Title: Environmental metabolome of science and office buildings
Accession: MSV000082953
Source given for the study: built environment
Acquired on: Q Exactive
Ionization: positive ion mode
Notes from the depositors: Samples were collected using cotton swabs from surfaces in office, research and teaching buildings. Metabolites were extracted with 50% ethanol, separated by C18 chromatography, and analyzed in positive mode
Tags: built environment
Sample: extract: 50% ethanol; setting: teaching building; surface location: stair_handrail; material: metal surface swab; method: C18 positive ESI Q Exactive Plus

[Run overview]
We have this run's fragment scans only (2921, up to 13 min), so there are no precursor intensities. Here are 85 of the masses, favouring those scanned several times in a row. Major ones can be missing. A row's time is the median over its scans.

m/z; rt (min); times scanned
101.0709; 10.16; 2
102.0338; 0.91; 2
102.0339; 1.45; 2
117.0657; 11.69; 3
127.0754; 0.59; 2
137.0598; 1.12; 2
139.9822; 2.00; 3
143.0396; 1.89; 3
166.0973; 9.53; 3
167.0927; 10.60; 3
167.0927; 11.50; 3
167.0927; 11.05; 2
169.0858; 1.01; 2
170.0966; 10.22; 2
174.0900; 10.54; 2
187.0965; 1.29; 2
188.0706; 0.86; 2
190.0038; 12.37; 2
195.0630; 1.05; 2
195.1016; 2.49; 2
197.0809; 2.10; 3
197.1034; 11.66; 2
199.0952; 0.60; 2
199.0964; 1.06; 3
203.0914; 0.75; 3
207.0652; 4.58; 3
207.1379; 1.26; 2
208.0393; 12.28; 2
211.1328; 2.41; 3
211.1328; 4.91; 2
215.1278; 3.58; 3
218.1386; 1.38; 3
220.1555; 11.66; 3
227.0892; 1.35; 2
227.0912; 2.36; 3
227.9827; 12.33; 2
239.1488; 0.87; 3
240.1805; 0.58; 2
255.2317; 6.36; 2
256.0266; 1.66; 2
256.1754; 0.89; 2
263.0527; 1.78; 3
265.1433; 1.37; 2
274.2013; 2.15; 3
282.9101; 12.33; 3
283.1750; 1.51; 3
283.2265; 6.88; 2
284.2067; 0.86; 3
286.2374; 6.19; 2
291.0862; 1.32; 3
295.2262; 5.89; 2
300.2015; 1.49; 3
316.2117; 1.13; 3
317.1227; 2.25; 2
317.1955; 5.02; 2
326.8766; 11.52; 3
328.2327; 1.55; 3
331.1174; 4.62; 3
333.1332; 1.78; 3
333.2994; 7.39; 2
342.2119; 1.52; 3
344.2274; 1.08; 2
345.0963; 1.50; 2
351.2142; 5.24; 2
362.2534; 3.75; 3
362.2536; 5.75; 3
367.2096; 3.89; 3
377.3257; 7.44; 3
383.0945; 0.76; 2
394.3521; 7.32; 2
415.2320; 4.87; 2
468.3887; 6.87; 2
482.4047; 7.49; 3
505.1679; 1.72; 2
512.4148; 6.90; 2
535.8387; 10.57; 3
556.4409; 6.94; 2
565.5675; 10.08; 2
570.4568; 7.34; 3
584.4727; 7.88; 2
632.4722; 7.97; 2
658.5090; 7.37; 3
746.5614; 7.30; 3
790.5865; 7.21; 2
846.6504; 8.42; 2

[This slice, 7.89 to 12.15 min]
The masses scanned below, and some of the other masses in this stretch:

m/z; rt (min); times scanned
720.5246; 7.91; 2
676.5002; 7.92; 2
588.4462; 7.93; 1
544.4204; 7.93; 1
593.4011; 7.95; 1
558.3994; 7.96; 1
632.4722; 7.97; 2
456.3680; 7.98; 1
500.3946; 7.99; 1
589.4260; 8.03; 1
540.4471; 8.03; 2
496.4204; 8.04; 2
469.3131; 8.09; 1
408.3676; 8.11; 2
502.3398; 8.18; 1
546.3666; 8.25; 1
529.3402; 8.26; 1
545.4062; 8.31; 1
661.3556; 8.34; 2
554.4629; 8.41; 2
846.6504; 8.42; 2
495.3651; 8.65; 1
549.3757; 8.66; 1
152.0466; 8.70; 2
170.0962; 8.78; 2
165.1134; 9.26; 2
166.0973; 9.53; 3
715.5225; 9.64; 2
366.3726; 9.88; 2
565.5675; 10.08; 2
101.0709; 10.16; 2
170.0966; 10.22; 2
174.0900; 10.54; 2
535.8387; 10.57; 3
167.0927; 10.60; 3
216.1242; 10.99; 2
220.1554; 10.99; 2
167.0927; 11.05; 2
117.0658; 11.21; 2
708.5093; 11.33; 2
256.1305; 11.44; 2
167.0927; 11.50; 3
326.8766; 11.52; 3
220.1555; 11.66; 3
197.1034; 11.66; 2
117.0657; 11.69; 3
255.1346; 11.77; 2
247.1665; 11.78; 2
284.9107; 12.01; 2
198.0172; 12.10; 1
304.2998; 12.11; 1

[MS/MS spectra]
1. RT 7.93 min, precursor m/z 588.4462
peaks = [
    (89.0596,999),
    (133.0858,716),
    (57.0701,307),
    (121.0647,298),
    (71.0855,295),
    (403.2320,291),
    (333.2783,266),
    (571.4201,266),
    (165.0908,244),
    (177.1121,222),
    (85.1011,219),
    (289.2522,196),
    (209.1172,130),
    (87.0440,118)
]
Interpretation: Ion formula C32H62NO8+; adduct and structure open. Estimated probability 0.98.
Assigned peaks: 57.0701 C4H9+ | 71.0855 C5H11+ | 85.1011 C6H13+ | 87.0440 C4H7O2+ | 121.0647 C8H9O+ | 165.0908 C10H13O2+ | 209.1172 C12H17O3+ | 289.2522 C20H33O+ | 403.2320 C20H35O8+ | 571.4201 C32H59O8+ (loss of NH3)

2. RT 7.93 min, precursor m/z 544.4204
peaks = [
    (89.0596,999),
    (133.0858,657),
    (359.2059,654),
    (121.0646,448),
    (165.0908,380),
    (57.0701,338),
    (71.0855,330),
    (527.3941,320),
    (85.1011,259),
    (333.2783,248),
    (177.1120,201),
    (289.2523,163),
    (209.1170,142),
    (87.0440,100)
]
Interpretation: Ion formula C30H58NO7+; adduct and structure open. Estimated probability 1.00.
Assigned peaks: 57.0701 C4H9+ | 71.0855 C5H11+ | 85.1011 C6H13+ | 87.0440 C4H7O2+ | 121.0646 C8H9O+ | 165.0908 C10H13O2+ | 209.1170 C12H17O3+ | 289.2523 C20H33O+ | 359.2059 C18H31O7+ | 527.3941 C30H55O7+ (loss of NH3)

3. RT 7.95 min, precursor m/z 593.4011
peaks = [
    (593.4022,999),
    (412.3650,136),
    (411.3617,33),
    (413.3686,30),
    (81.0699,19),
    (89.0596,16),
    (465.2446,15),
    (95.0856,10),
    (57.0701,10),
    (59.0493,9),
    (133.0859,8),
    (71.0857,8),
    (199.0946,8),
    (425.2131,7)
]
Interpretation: Ion formula probably C29H57N2O10+. This ion alone may not settle the call. Estimated probability 0.60.
Assigned peaks: 57.0701 C4H9+ | 59.0493 C3H7O+ | 71.0857 C5H11+ | 81.0699 C6H9+ | 89.0596 C4H9O2+ | 95.0856 C7H11+ | 133.0859 C6H13O3+ | 425.2131 C17H33N2O10+ | 465.2446 C20H37N2O10+ | 593.4022 C29H57N2O10+ (precursor)

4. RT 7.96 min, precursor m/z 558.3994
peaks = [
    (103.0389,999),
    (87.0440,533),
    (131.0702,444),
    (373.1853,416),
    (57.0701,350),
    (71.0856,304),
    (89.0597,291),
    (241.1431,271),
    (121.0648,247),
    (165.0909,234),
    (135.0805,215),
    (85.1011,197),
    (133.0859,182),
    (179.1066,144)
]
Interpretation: Ion formula C30H56NO8+; adduct and structure open. Estimated probability 0.99.
Assigned peaks: 57.0701 C4H9+ | 71.0856 C5H11+ | 85.1011 C6H13+ | 87.0440 C4H7O2+ | 103.0389 C4H7O3+ | 121.0648 C8H9O+ | 131.0702 C6H11O3+ | 135.0805 C9H11O+ | 165.0909 C10H13O2+ | 179.1066 C11H15O2+ | 241.1431 C13H21O4+ | 373.1853 C18H29O8+

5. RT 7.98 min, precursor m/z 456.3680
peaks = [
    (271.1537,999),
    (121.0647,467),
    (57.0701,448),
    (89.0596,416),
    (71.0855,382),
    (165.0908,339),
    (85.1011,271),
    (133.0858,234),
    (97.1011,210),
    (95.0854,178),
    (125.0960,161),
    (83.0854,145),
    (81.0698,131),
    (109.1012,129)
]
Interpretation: Ion formula probably C26H50NO5+. This spectrum alone may not be enough to confirm it. Estimated probability 0.60.
Assigned peaks: 57.0701 C4H9+ | 71.0855 C5H11+ | 81.0698 C6H9+ | 83.0854 C6H11+ | 85.1011 C6H13+ | 95.0854 C7H11+ | 97.1011 C7H13+ | 109.1012 C8H13+ | 121.0647 C8H9O+ | 125.0960 C8H13O+ | 165.0908 C10H13O2+ | 271.1537 C14H23O5+
Structure candidates for C26H46O5 [M+NH4]+, most likely first: CCCCC(CC)COC(=O)CCCCCCCC1OC1CC1OC1CC1OC1CC: 8% | CCCCCCCCOC(=O)CCCCCCCC1OC1CC1OC1CC1OC1CC (in silico): 6% | other: 86%

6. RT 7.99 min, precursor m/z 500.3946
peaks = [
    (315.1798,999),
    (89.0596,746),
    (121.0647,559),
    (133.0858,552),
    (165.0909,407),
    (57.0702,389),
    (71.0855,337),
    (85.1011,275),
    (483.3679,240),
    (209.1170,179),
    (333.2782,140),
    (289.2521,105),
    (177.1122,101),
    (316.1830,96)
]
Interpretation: Tentatively CCCCCCCCCCCCc1ccc(OCCOCCOCCOCCOCCO)cc1 or a related isomer (C28H50O6, [M+NH4]+). Estimated probability 0.51. Class: Benzene and substituted derivatives.
Assigned peaks: 57.0702 C4H9+ | 71.0855 C5H11+ | 85.1011 C6H13+ | 121.0647 C8H9O+ | 165.0909 C10H13O2+ | 209.1170 C12H17O3+ | 315.1798 C16H27O6+ | 483.3679 C28H51O6+ (loss of NH3)
Structure candidates for C28H50O6 [M+NH4]+, most likely first: CCCCCCCCCCCCc1ccc(OCCOCCOCCOCCOCCO)cc1: 17% | CCCCCCCCCC(C)(C)c1ccc(OCCOCCOCCOCCOCCO)cc1 (in silico): 5% | other: 78%

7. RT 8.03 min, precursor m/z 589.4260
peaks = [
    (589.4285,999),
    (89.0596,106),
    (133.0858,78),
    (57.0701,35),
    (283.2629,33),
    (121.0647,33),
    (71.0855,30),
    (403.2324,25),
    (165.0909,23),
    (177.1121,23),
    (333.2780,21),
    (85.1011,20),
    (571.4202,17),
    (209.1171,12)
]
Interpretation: Ion C30H62NaO9+, likely [M+Na]+ of C30H62O9; structure open. This ion alone may not settle the call. Estimated probability 0.73.
Assigned peaks: 57.0701 C4H9+ | 71.0855 C5H11+ | 85.1011 C6H13+ | 89.0596 C4H9O2+ | 121.0647 C8H9O+ | 133.0858 C6H13O3+ | 165.0909 C10H13O2+ | 177.1121 C8H17O4+ | 209.1171 C12H17O3+ | 283.2629 C18H35O2+ | 589.4285 C30H62NaO9+ (precursor)

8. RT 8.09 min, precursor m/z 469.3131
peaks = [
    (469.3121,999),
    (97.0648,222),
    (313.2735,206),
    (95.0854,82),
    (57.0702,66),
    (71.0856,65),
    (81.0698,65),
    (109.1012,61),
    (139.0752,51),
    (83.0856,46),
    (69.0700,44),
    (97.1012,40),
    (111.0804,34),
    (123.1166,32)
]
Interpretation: Ion formula probably C24H46NaO7+. Estimated probability 0.59.
Assigned peaks: 57.0702 C4H9+ | 69.0700 C5H9+ | 71.0856 C5H11+ | 81.0698 C6H9+ | 83.0856 C6H11+ | 95.0854 C7H11+ | 97.0648 C6H9O+ | 97.1012 C7H13+ | 109.1012 C8H13+ | 111.0804 C7H11O+ | 123.1166 C9H15+ | 139.0752 C8H11O2+ | 313.2735 C19H37O3+ | 469.3121 C24H46NaO7+ (precursor)

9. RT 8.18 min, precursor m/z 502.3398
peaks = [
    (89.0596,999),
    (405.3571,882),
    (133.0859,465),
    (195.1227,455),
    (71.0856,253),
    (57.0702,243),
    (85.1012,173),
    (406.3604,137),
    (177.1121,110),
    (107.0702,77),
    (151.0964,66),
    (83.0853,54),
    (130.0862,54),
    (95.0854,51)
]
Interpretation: Tentatively CCCCCCCCCCCCCCCOCCOCCOCCOCCOS(=O)(=O)O or a related isomer (C23H48O8S, [M+NH4]+). Estimated probability 0.67.
Assigned peaks: 57.0702 C4H9+ | 71.0856 C5H11+ | 83.0853 C6H11+ | 85.1012 C6H13+ | 89.0596 C4H9O2+ | 95.0854 C7H11+ | 107.0702 C4H11O3+ | 133.0859 C6H13O3+ | 151.0964 C6H15O4+ | 177.1121 C8H17O4+ | 195.1227 C8H19O5+ | 405.3571 C23H49O5+ (loss of H3NO3S)

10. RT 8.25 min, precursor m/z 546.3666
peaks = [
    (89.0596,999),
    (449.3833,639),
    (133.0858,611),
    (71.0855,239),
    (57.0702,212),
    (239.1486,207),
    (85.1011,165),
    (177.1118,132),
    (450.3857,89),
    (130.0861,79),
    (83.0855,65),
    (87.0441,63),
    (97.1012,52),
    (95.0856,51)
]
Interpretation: Ion C25H56NO9S+, likely [M+NH4]+ of C25H52O9S; structure open. Estimated probability 0.89. Class: Organic sulfuric acids and derivatives.
Assigned peaks: 57.0702 C4H9+ | 71.0855 C5H11+ | 83.0855 C6H11+ | 85.1011 C6H13+ | 87.0441 C4H7O2+ | 89.0596 C4H9O2+ | 95.0856 C7H11+ | 97.1012 C7H13+ | 133.0858 C6H13O3+ | 177.1118 C8H17O4+ | 239.1486 C10H23O6+ | 449.3833 C25H53O6+ (loss of H3NO3S)
Structure candidates for C25H52O9S [M+NH4]+, most likely first: CCCCCCCCCCCCCCCOCCOCCOCCOCCOCCOS(=O)(=O)O: 47% | other: 53%

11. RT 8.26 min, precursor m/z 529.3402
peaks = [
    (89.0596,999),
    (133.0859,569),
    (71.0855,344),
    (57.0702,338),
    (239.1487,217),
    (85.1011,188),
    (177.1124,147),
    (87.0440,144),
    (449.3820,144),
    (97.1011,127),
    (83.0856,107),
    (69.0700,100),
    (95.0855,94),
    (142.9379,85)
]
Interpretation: Appears at about the same time as scan 10, and the two masses fit one molecule, C25H52O9S, as [M+NH4]+ there and [M+H]+ here. So this ion is probably C25H53O9S+.
Assigned peaks: 57.0702 C4H9+ | 69.0700 C5H9+ | 71.0855 C5H11+ | 83.0856 C6H11+ | 85.1011 C6H13+ | 87.0440 C4H7O2+ | 89.0596 C4H9O2+ | 95.0855 C7H11+ | 97.1011 C7H13+ | 133.0859 C6H13O3+ | 177.1124 C8H17O4+ | 239.1487 C10H23O6+ | 449.3820 C25H53O6+ (loss of SO3)

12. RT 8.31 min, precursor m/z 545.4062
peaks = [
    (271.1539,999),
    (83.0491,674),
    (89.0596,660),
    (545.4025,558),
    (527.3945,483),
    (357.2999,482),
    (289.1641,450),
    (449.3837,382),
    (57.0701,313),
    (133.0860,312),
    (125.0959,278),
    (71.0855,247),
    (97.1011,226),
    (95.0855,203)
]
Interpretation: Candidate ion formulas, none certain: C30H57O8+, score 0.63. The first would be C30H56O8 as [M+H]+. Assuming C30H57O8+: fragment formulas: 527.3945 C30H55O7+, 449.3837 C25H53O6+, 357.2999 C21H41O4+, 289.1641 C14H25O6+, 271.1539 C14H23O5+, 125.0959 C8H13O+, 97.1011 C7H13+, 95.0855 C7H11+, 83.0491 C5H7O+, 71.0855 C5H11+, 57.0701 C4H9+. Precursor loses H2O to 527.3945.

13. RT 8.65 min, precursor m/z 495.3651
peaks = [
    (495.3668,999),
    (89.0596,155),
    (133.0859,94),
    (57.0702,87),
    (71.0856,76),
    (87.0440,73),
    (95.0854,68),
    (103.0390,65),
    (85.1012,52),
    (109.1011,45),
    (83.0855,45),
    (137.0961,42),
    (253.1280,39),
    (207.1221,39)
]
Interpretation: Ion formula probably C27H52NaO6+.
Assigned peaks: 57.0702 C4H9+ | 71.0856 C5H11+ | 83.0855 C6H11+ | 85.1012 C6H13+ | 87.0440 C4H7O2+ | 95.0854 C7H11+ | 103.0390 C4H7O3+ | 109.1011 C8H13+ | 137.0961 C9H13O+ | 207.1221 C9H19O5+ | 495.3668 C27H52NaO6+ (precursor)

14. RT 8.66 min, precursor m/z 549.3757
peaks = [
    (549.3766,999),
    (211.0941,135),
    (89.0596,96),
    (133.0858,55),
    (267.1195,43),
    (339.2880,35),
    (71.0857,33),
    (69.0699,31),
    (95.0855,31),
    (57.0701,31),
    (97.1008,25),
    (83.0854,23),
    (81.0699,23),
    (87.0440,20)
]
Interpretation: Ion formula probably C30H54NaO7+.
Assigned peaks: 57.0701 C4H9+ | 69.0699 C5H9+ | 71.0857 C5H11+ | 81.0699 C6H9+ | 83.0854 C6H11+ | 87.0440 C4H7O2+ | 95.0855 C7H11+ | 97.1008 C7H13+ | 211.0941 C9H16NaO4+ | 267.1195 C12H20NaO5+ | 549.3766 C30H54NaO7+ (precursor)

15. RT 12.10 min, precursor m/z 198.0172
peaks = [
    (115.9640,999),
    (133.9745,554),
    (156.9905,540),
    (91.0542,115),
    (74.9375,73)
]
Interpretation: Reads as inorganic or metal-containing ion. Estimated probability 0.80.

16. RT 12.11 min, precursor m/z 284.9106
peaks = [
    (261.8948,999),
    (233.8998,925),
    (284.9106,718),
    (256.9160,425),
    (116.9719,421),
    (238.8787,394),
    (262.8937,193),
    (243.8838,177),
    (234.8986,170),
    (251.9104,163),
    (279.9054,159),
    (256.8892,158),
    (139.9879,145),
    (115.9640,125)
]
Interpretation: Reads as inorganic or metal-containing ion. Estimated probability 0.80.

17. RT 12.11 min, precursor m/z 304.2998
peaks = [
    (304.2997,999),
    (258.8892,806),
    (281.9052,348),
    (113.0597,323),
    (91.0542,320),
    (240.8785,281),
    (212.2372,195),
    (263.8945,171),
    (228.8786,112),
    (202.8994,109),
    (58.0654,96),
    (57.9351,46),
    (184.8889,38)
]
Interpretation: Ion formula C21H38N+; adduct and structure open. Some main peaks are unassigned, so the spectrum may be mixed.

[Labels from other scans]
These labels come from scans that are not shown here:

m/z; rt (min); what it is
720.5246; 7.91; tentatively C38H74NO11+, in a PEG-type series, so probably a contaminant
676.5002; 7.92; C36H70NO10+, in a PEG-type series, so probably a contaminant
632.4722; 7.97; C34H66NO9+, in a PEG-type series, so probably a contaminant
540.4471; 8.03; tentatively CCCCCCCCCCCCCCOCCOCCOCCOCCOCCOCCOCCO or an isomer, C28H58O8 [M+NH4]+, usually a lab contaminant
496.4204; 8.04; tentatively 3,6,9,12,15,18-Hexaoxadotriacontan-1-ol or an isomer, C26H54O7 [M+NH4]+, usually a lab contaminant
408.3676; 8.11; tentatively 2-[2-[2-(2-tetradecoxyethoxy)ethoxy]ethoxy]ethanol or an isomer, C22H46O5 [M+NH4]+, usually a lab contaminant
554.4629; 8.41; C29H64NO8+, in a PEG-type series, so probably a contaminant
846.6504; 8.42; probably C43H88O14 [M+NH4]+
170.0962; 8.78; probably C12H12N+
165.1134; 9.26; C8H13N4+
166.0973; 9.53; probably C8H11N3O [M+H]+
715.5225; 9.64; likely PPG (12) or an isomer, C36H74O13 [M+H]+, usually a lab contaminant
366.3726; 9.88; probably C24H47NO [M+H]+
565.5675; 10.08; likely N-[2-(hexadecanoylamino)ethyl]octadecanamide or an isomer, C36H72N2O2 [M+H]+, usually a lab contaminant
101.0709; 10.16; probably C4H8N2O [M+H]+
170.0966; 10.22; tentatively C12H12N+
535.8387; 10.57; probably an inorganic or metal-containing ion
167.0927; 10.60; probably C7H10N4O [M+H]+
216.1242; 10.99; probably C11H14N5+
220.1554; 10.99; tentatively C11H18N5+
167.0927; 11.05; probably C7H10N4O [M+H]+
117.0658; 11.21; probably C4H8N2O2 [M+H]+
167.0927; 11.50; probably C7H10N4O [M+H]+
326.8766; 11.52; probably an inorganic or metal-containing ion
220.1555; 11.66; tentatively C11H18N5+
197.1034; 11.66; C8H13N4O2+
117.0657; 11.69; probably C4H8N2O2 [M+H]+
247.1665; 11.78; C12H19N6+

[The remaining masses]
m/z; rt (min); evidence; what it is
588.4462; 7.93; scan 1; C32H62NO8+, in a PEG-type series, so probably a contaminant
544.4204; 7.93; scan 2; C30H58NO7+, in a PEG-type series, so probably a contaminant
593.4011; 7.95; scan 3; tentatively C29H57N2O10+
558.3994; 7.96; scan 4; C30H56NO8+
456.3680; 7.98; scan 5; tentatively C26H50NO5+
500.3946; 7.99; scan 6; tentatively CCCCCCCCCCCCc1ccc(OCCOCCOCCOCCOCCO)cc1 or an isomer, C28H50O6 [M+NH4]+, usually a lab contaminant
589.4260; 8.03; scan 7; probably C30H62O9 [M+Na]+
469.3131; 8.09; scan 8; tentatively C24H46NaO7+
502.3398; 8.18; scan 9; tentatively CCCCCCCCCCCCCCCOCCOCCOCCOCCOS(=O)(=O)O or an isomer, C23H48O8S [M+NH4]+, usually a lab contaminant
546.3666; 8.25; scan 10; probably C25H52O9S [M+NH4]+
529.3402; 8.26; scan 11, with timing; probably [M+H]+ of the molecule that gives 546.3666 (C25H52O9S)
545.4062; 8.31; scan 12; no label
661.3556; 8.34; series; likely an ethoxylated polymer, in a series 44.026 Da apart in neutral mass
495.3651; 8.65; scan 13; tentatively C27H52NaO6+
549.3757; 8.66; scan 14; tentatively C30H54NaO7+
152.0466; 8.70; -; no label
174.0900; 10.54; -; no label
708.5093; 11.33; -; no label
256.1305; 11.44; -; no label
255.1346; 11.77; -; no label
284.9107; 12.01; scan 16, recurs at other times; probably an inorganic or metal-containing ion (perhaps background, or a peak's tail)
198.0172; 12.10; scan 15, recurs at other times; probably an inorganic or metal-containing ion (perhaps background, or a peak's tail)
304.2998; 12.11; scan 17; probably C21H38N+ (the spectrum may be mixed)

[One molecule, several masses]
- At 8.25 min, 2 masses probably come from one molecule, C25H52O9S: 546.3666 [M+NH4]+ and 529.3402 [M+H]+.